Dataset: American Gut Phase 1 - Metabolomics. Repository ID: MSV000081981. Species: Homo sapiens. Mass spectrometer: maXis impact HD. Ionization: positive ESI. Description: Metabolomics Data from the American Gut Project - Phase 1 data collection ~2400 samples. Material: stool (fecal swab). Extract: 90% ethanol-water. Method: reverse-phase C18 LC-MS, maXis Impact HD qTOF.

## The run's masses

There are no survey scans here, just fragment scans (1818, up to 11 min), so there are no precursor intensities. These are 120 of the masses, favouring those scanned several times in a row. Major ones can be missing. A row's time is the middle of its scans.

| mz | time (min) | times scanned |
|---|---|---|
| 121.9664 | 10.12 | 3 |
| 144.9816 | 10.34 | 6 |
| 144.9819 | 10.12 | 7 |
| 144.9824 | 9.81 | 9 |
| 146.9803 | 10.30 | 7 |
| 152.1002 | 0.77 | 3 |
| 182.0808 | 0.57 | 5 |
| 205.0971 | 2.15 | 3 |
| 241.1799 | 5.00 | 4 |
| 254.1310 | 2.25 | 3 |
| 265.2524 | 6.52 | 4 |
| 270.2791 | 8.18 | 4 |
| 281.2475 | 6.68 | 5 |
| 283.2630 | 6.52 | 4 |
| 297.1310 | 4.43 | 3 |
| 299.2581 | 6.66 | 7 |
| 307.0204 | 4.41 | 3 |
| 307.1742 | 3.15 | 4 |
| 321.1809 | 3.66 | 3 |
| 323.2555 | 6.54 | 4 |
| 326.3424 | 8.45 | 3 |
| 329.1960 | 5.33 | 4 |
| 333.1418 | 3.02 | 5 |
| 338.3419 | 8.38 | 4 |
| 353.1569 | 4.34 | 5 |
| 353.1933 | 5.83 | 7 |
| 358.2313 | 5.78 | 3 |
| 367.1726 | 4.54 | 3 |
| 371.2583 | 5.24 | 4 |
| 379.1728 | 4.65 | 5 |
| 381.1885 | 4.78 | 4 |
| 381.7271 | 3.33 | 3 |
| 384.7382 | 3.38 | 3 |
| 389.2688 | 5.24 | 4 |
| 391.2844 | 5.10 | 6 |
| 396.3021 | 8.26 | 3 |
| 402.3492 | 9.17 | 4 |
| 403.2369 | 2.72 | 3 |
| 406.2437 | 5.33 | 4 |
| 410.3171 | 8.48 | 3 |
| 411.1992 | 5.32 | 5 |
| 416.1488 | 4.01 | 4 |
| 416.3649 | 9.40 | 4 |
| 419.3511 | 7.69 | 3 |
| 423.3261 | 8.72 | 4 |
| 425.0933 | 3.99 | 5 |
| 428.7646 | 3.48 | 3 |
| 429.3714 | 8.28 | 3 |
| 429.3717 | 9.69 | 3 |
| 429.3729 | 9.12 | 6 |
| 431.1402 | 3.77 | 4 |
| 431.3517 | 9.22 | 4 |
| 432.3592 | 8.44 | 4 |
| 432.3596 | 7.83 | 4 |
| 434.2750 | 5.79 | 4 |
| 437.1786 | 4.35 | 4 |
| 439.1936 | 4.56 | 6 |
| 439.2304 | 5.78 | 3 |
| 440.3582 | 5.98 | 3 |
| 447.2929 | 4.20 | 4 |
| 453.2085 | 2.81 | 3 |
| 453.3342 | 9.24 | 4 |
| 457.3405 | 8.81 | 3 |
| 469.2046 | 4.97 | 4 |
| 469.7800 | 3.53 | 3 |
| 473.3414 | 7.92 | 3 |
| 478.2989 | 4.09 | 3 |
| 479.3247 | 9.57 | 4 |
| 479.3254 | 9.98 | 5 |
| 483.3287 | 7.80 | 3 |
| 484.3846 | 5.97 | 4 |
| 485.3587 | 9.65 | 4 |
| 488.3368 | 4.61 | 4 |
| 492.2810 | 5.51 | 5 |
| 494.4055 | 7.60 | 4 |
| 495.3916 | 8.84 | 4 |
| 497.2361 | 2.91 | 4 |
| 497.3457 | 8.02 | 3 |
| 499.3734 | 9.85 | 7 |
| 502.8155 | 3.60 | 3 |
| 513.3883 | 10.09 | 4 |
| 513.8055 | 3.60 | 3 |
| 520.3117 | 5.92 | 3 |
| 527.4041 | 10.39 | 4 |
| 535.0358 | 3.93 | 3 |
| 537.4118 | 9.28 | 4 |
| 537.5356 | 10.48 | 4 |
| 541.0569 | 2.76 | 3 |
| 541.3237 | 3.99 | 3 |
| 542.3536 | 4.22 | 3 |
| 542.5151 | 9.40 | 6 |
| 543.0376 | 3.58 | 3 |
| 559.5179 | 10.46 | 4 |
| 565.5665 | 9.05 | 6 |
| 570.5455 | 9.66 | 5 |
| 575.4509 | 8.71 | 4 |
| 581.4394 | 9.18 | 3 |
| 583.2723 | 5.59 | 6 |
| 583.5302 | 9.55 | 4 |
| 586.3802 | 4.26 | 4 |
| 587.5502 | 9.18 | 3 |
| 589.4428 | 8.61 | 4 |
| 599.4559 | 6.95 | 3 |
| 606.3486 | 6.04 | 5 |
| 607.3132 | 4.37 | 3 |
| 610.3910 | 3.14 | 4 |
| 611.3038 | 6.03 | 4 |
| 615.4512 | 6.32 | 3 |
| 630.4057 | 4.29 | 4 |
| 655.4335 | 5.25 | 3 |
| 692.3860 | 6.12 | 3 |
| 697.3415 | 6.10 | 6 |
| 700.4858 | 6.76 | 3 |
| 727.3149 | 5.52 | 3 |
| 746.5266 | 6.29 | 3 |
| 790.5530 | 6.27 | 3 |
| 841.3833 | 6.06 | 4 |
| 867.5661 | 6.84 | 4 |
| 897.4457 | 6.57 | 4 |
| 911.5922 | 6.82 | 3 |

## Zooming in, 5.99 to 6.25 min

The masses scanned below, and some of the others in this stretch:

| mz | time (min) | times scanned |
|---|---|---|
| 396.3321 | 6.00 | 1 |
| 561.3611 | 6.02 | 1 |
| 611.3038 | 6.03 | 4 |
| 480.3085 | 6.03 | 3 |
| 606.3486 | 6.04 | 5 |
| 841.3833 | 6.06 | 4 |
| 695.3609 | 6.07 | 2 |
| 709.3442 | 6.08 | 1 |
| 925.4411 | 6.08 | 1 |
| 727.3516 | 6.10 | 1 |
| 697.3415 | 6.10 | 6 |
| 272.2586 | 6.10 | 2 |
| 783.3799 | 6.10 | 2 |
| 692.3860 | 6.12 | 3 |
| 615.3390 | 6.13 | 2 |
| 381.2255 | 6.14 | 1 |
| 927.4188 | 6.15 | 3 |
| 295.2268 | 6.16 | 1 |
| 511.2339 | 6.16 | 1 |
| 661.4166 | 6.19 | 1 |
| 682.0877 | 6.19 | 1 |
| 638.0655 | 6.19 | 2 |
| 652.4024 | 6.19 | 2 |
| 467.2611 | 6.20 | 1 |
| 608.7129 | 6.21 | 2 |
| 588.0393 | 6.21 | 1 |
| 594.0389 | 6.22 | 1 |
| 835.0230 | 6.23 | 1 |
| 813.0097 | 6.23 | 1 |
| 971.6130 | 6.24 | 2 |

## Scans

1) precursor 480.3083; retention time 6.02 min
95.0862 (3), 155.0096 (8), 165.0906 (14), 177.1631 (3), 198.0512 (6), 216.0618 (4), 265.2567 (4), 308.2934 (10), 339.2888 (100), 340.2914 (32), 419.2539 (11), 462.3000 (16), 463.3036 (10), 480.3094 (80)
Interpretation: Fragments are those of a lysophosphatidylethanolamine. Mass fits LPE 18:1, C23H46NO7P, as [M+H]+.
Fragment ions: 480.3094 precursor | 462.3000 C23H45NO6P+ loss of H2O | 419.2539 C21H40O6P+ loss of C2H7NO | 339.2888 C21H39O3+ | 308.2934 C20H38NO+ | 165.0906 C10H13O2+ | 155.0096 C3H8O5P+

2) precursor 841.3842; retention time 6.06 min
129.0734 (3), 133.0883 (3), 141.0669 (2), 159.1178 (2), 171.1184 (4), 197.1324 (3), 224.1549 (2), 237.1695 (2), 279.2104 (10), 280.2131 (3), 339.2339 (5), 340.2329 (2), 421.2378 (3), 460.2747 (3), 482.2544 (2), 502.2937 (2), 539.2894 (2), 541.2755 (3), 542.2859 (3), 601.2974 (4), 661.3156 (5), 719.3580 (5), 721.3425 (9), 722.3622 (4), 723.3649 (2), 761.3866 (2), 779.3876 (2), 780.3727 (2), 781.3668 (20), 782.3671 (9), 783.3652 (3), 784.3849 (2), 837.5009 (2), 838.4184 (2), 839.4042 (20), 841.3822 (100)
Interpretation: Best ion formula, uncertain: C39H62NaO18+. This ion alone may not settle the call. Confidence 0.70.
Fragment ions: 841.3822 precursor | 782.3671 C37H59NaO16+• | 781.3668 C39H57O16+ | 719.3580 C36H56NaO13+ | 661.3156 C33H50NaO12+ | 601.2974 C31H46NaO10+ | 542.2859 C29H43NaO8+• | 541.2755 C29H42NaO8+ | 421.2378 C27H33O4+ | 279.2104 C21H27+ | 237.1695 C11H25O5+ | 224.1549 C17H20+• | 197.1324 C15H17+

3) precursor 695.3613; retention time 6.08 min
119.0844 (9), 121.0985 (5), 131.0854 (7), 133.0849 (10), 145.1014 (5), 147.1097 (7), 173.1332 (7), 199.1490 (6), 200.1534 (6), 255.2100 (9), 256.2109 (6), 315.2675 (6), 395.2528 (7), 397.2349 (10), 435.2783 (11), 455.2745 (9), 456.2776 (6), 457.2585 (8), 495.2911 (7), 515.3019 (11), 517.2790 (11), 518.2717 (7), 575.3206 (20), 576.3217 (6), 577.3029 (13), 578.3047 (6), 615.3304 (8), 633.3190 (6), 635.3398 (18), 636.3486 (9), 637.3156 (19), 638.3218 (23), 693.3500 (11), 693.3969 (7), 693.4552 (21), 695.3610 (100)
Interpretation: Best ion formula, uncertain: C34H56NaO13+. This scan alone may not settle the call. Confidence 0.80.
Fragment ions: 695.3610 precursor | 637.3156 C31H50NaO12+ loss of C3H6O | 635.3398 C32H52NaO11+ loss of C2H4O2 | 577.3029 C31H45O10+ | 517.2790 C27H42NaO8+ | 495.2911 C25H44NaO8+ | 455.2745 C26H40NaO5+ | 397.2349 C23H34NaO4+ | 315.2675 C22H35O+ | 255.2100 C19H27+ | 199.1490 C15H19+ | 173.1332 C13H17+ | 145.1014 C11H13+ | 133.0849 C6H13O3+ | 131.0854 C10H11+

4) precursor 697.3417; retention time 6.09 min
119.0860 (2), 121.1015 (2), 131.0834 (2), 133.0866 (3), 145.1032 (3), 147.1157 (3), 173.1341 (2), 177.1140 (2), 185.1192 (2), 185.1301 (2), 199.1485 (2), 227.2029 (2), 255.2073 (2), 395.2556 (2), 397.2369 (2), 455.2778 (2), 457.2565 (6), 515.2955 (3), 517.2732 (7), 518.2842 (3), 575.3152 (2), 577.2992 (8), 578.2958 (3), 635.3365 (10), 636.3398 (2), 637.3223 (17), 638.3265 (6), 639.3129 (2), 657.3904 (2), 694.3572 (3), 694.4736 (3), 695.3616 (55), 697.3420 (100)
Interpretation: Best ion formula, uncertain: C33H54NaO14+. This scan alone may not settle the call.

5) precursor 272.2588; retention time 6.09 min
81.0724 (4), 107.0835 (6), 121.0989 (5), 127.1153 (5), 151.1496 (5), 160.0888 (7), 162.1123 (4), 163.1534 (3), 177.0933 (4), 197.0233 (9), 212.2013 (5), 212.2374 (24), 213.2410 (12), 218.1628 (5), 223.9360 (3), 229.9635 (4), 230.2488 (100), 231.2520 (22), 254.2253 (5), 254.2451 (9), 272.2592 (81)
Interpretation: Ion formula C16H34NO2+; adduct and structure open. This scan alone may not settle the call. Confidence 0.96.
Fragment ions: 272.2592 precursor | 230.2488 C14H32NO+ loss of C2H2O | 212.2374 C14H30N+ loss of C2H4O2 | 212.2013 C13H26NO+ loss of C3H8O

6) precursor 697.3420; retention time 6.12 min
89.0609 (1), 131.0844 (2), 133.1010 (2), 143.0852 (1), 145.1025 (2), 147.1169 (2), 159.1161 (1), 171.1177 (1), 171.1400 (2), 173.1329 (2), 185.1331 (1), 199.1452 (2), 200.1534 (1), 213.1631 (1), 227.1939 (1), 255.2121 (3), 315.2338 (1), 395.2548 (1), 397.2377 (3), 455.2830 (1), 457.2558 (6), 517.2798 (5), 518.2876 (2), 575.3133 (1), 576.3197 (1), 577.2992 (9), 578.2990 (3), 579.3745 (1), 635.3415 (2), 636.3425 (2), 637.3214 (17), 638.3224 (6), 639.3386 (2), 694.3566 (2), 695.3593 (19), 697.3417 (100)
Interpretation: Best ion formula, uncertain: C33H54NaO14+. This scan alone may not settle the call.

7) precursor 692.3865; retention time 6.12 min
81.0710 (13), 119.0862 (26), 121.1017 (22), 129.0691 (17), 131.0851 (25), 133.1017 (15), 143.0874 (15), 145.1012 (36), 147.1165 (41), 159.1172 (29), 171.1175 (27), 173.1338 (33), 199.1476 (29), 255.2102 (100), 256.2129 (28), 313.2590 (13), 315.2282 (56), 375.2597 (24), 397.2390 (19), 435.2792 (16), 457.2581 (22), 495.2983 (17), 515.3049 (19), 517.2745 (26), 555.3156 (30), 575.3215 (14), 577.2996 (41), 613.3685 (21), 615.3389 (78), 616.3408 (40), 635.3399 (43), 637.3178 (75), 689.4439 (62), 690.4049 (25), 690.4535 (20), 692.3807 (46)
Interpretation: Best ion formula, uncertain: C33H58NO14+. This scan alone may not settle the call. Confidence 0.76.
Fragment ions: 692.3807 precursor | 615.3389 C31H51O12+ loss of C2H7NO2 | 577.2996 C31H45O10+ | 575.3215 C32H47O9+ | 555.3156 C29H47O10+ | 515.3049 C23H47O12+ | 495.2983 C30H41NO5+• | 255.2102 C19H27+ | 199.1476 C15H19+ | 171.1175 C13H15+ | 159.1172 C12H15+ | 147.1165 C11H15+ | 145.1012 C11H13+ | 133.1017 C10H13+ | 131.0851 C10H11+ | 129.0691 C10H9+ | 121.1017 C9H13+ | 119.0862 C9H11+

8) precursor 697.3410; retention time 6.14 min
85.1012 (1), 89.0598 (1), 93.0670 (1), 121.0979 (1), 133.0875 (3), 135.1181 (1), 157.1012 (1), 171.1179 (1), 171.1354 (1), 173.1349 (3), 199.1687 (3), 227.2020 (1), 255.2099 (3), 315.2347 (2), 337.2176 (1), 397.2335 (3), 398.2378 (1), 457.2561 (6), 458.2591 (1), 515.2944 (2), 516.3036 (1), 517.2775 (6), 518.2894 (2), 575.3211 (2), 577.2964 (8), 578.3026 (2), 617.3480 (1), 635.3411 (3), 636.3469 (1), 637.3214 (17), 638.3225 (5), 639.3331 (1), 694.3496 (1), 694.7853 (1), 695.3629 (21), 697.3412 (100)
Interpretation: Best ion formula, uncertain: C33H54NaO14+. This scan alone may not settle the call. Confidence 0.75.
Fragment ions: 697.3412 precursor | 639.3331 C31H52NaO12+ loss of C2H2O2 | 635.3411 C32H52NaO11+ loss of CH2O3 | 577.2964 C29H46NaO10+ | 517.2775 C27H42NaO8+ | 457.2561 C25H38NaO6+ | 397.2335 C23H34NaO4+ | 337.2176 C23H29O2+ | 255.2099 C19H27+ | 199.1687 C12H23O2+ | 157.1012 C12H13+ | 89.0598 C4H9O2+ | 85.1012 C6H13+

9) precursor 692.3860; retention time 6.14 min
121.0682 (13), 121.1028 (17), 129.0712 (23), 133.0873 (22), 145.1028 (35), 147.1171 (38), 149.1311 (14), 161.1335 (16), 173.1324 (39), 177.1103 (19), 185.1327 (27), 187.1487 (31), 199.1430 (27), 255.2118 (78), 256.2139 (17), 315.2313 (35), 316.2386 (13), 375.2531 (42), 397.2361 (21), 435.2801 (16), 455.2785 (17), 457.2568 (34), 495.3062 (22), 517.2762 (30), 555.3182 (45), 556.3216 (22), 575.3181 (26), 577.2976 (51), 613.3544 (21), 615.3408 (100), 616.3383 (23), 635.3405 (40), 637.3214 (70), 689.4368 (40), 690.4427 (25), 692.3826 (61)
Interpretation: Best ion formula, uncertain: C33H58NO14+. This scan alone may not settle the call.

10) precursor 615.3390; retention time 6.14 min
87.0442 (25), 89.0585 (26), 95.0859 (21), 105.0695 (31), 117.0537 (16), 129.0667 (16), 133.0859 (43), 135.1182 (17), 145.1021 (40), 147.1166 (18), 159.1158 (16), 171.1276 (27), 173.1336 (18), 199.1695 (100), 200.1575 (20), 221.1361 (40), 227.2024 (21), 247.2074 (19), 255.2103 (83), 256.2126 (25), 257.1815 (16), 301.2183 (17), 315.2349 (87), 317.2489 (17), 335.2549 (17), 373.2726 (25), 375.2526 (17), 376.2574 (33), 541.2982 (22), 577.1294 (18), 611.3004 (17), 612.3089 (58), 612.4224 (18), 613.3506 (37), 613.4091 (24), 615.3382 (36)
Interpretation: By mass alone: 147.1166 C11H15+, 133.0859 C6H13O3+, 117.0537 C5H9O3+, 105.0695 C8H9+, 95.0859 C7H11+, 87.0442 C4H7O2+. Commonly read as 133.0859 (polyethylene glycol unit), though other structures fit.

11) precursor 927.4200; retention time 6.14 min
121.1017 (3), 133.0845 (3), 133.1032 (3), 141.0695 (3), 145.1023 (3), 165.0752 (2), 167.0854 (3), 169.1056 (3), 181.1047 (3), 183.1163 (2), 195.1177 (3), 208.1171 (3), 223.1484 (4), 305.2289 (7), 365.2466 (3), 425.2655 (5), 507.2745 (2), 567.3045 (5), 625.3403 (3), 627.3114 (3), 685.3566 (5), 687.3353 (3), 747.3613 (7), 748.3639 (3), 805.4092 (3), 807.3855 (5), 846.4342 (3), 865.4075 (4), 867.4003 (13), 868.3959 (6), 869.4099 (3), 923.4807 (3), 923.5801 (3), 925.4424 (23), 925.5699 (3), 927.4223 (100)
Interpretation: Best ion formula, uncertain: C43H68NaO20+. This scan alone may not settle the call. Confidence 0.76.
Fragment ions: 927.4223 precursor | 869.4099 C41H66NaO18+ loss of C2H2O2 | 805.4092 C35H65O20+ | 687.3353 C35H52NaO12+ | 685.3566 C36H54NaO11+ | 627.3114 C33H48NaO10+ | 425.2655 C25H38NaO4+ | 223.1484 C17H19+ | 195.1177 C15H15+ | 183.1163 C14H15+ | 167.0854 C13H11+ | 165.0752 C6H13O5+ | 141.0695 C11H9+ | 121.1017 C9H13+

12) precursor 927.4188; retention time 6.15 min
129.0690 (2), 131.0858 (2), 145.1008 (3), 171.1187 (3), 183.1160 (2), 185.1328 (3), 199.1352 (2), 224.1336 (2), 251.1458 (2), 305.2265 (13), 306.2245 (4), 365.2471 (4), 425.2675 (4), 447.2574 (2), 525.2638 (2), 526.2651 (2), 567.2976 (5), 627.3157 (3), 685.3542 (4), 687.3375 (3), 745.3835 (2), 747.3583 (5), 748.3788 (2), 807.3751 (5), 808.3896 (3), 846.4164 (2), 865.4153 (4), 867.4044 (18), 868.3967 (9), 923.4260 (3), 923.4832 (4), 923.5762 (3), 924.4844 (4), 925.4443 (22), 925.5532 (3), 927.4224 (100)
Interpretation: Best ion formula, uncertain: C43H68NaO20+. This scan alone may not settle the call. Confidence 0.76.
Fragment ions: 927.4224 precursor | 867.4044 C43H63O18+ | 865.4153 C42H66NaO17+ loss of CH2O3 | 808.3896 C41H60O16+• | 747.3583 C37H56NaO14+ | 685.3542 C36H54NaO11+ | 627.3157 C33H48NaO10+ | 525.2638 C25H42NaO10+ | 365.2471 C25H33O2+ | 305.2265 C23H29+ | 185.1328 C14H17+ | 183.1160 C14H15+ | 145.1008 C11H13+ | 131.0858 C10H11+ | 129.0690 C10H9+

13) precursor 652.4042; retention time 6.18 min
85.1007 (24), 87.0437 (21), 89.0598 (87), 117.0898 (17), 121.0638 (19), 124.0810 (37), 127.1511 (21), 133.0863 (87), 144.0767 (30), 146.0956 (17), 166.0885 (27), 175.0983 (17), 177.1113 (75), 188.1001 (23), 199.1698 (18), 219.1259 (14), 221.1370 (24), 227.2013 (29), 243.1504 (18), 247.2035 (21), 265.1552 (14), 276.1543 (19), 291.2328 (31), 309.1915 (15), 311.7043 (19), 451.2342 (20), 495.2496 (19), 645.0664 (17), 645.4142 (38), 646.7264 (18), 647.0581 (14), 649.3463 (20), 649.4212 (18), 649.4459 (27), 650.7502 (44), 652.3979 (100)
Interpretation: By mass alone: 146.0956 C10H12N+, 133.0863 C6H13O3+, 89.0598 C4H9O2+, 87.0437 C4H7O2+, 85.1007 C6H13+. Commonly read as 133.0863 (polyethylene glycol unit), 89.0598 (polyethylene glycol unit), though other structures fit.

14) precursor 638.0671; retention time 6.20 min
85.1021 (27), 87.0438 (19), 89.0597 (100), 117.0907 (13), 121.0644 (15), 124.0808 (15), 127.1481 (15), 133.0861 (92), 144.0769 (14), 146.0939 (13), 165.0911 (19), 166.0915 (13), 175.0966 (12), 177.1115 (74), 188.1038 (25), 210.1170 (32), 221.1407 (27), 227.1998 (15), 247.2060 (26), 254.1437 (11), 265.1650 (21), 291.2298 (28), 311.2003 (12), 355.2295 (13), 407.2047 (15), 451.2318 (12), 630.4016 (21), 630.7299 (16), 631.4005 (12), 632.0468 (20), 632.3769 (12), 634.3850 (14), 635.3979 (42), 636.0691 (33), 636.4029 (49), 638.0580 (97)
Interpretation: By mass alone: 133.0861 C6H13O3+, 127.1481 C9H19+, 89.0597 C4H9O2+, 87.0438 C4H7O2+. Commonly read as 133.0861 (polyethylene glycol unit), 89.0597 (polyethylene glycol unit), though other structures fit.

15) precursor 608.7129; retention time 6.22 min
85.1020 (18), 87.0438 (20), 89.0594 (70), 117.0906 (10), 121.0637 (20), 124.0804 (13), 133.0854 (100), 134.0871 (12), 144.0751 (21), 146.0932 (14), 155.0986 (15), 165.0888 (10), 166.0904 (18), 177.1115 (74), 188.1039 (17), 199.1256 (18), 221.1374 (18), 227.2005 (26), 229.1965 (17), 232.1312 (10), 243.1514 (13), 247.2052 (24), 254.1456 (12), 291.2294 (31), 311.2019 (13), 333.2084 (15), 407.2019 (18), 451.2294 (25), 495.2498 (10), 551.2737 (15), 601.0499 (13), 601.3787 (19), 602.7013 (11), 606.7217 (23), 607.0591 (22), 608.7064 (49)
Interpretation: By mass alone: 89.0594 C4H9O2+, 87.0438 C4H7O2+, 85.1020 C6H13+. Commonly read as 89.0594 (polyethylene glycol unit), though other structures fit.

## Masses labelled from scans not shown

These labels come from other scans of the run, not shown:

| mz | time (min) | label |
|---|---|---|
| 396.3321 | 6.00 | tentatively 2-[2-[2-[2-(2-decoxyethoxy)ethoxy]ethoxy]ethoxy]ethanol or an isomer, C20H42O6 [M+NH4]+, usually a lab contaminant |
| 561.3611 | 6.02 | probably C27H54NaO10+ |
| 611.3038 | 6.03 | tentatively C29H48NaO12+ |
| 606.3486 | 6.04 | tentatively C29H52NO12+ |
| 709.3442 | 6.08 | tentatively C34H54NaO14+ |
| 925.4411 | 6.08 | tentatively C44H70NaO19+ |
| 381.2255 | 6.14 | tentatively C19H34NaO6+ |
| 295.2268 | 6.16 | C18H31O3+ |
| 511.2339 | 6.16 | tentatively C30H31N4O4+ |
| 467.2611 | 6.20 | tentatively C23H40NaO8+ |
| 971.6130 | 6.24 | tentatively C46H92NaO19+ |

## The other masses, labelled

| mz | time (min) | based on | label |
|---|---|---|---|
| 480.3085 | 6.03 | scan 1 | LPE 18:1, C23H46NO7P [M+H]+ |
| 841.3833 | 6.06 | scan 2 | tentatively C39H62NaO18+ |
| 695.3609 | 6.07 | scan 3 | tentatively C34H56NaO13+ |
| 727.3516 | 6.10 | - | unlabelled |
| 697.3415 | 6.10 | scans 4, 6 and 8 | tentatively C33H54NaO14+ |
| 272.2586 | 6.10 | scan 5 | probably C16H34NO2+ |
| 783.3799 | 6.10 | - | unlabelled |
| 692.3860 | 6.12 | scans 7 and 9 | tentatively C33H58NO14+ |
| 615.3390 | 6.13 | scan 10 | unlabelled |
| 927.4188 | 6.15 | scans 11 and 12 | tentatively C43H68NaO20+ |
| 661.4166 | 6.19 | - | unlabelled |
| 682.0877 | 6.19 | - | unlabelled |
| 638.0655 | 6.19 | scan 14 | unlabelled |
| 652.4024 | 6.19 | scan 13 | unlabelled |
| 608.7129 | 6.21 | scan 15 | unlabelled |
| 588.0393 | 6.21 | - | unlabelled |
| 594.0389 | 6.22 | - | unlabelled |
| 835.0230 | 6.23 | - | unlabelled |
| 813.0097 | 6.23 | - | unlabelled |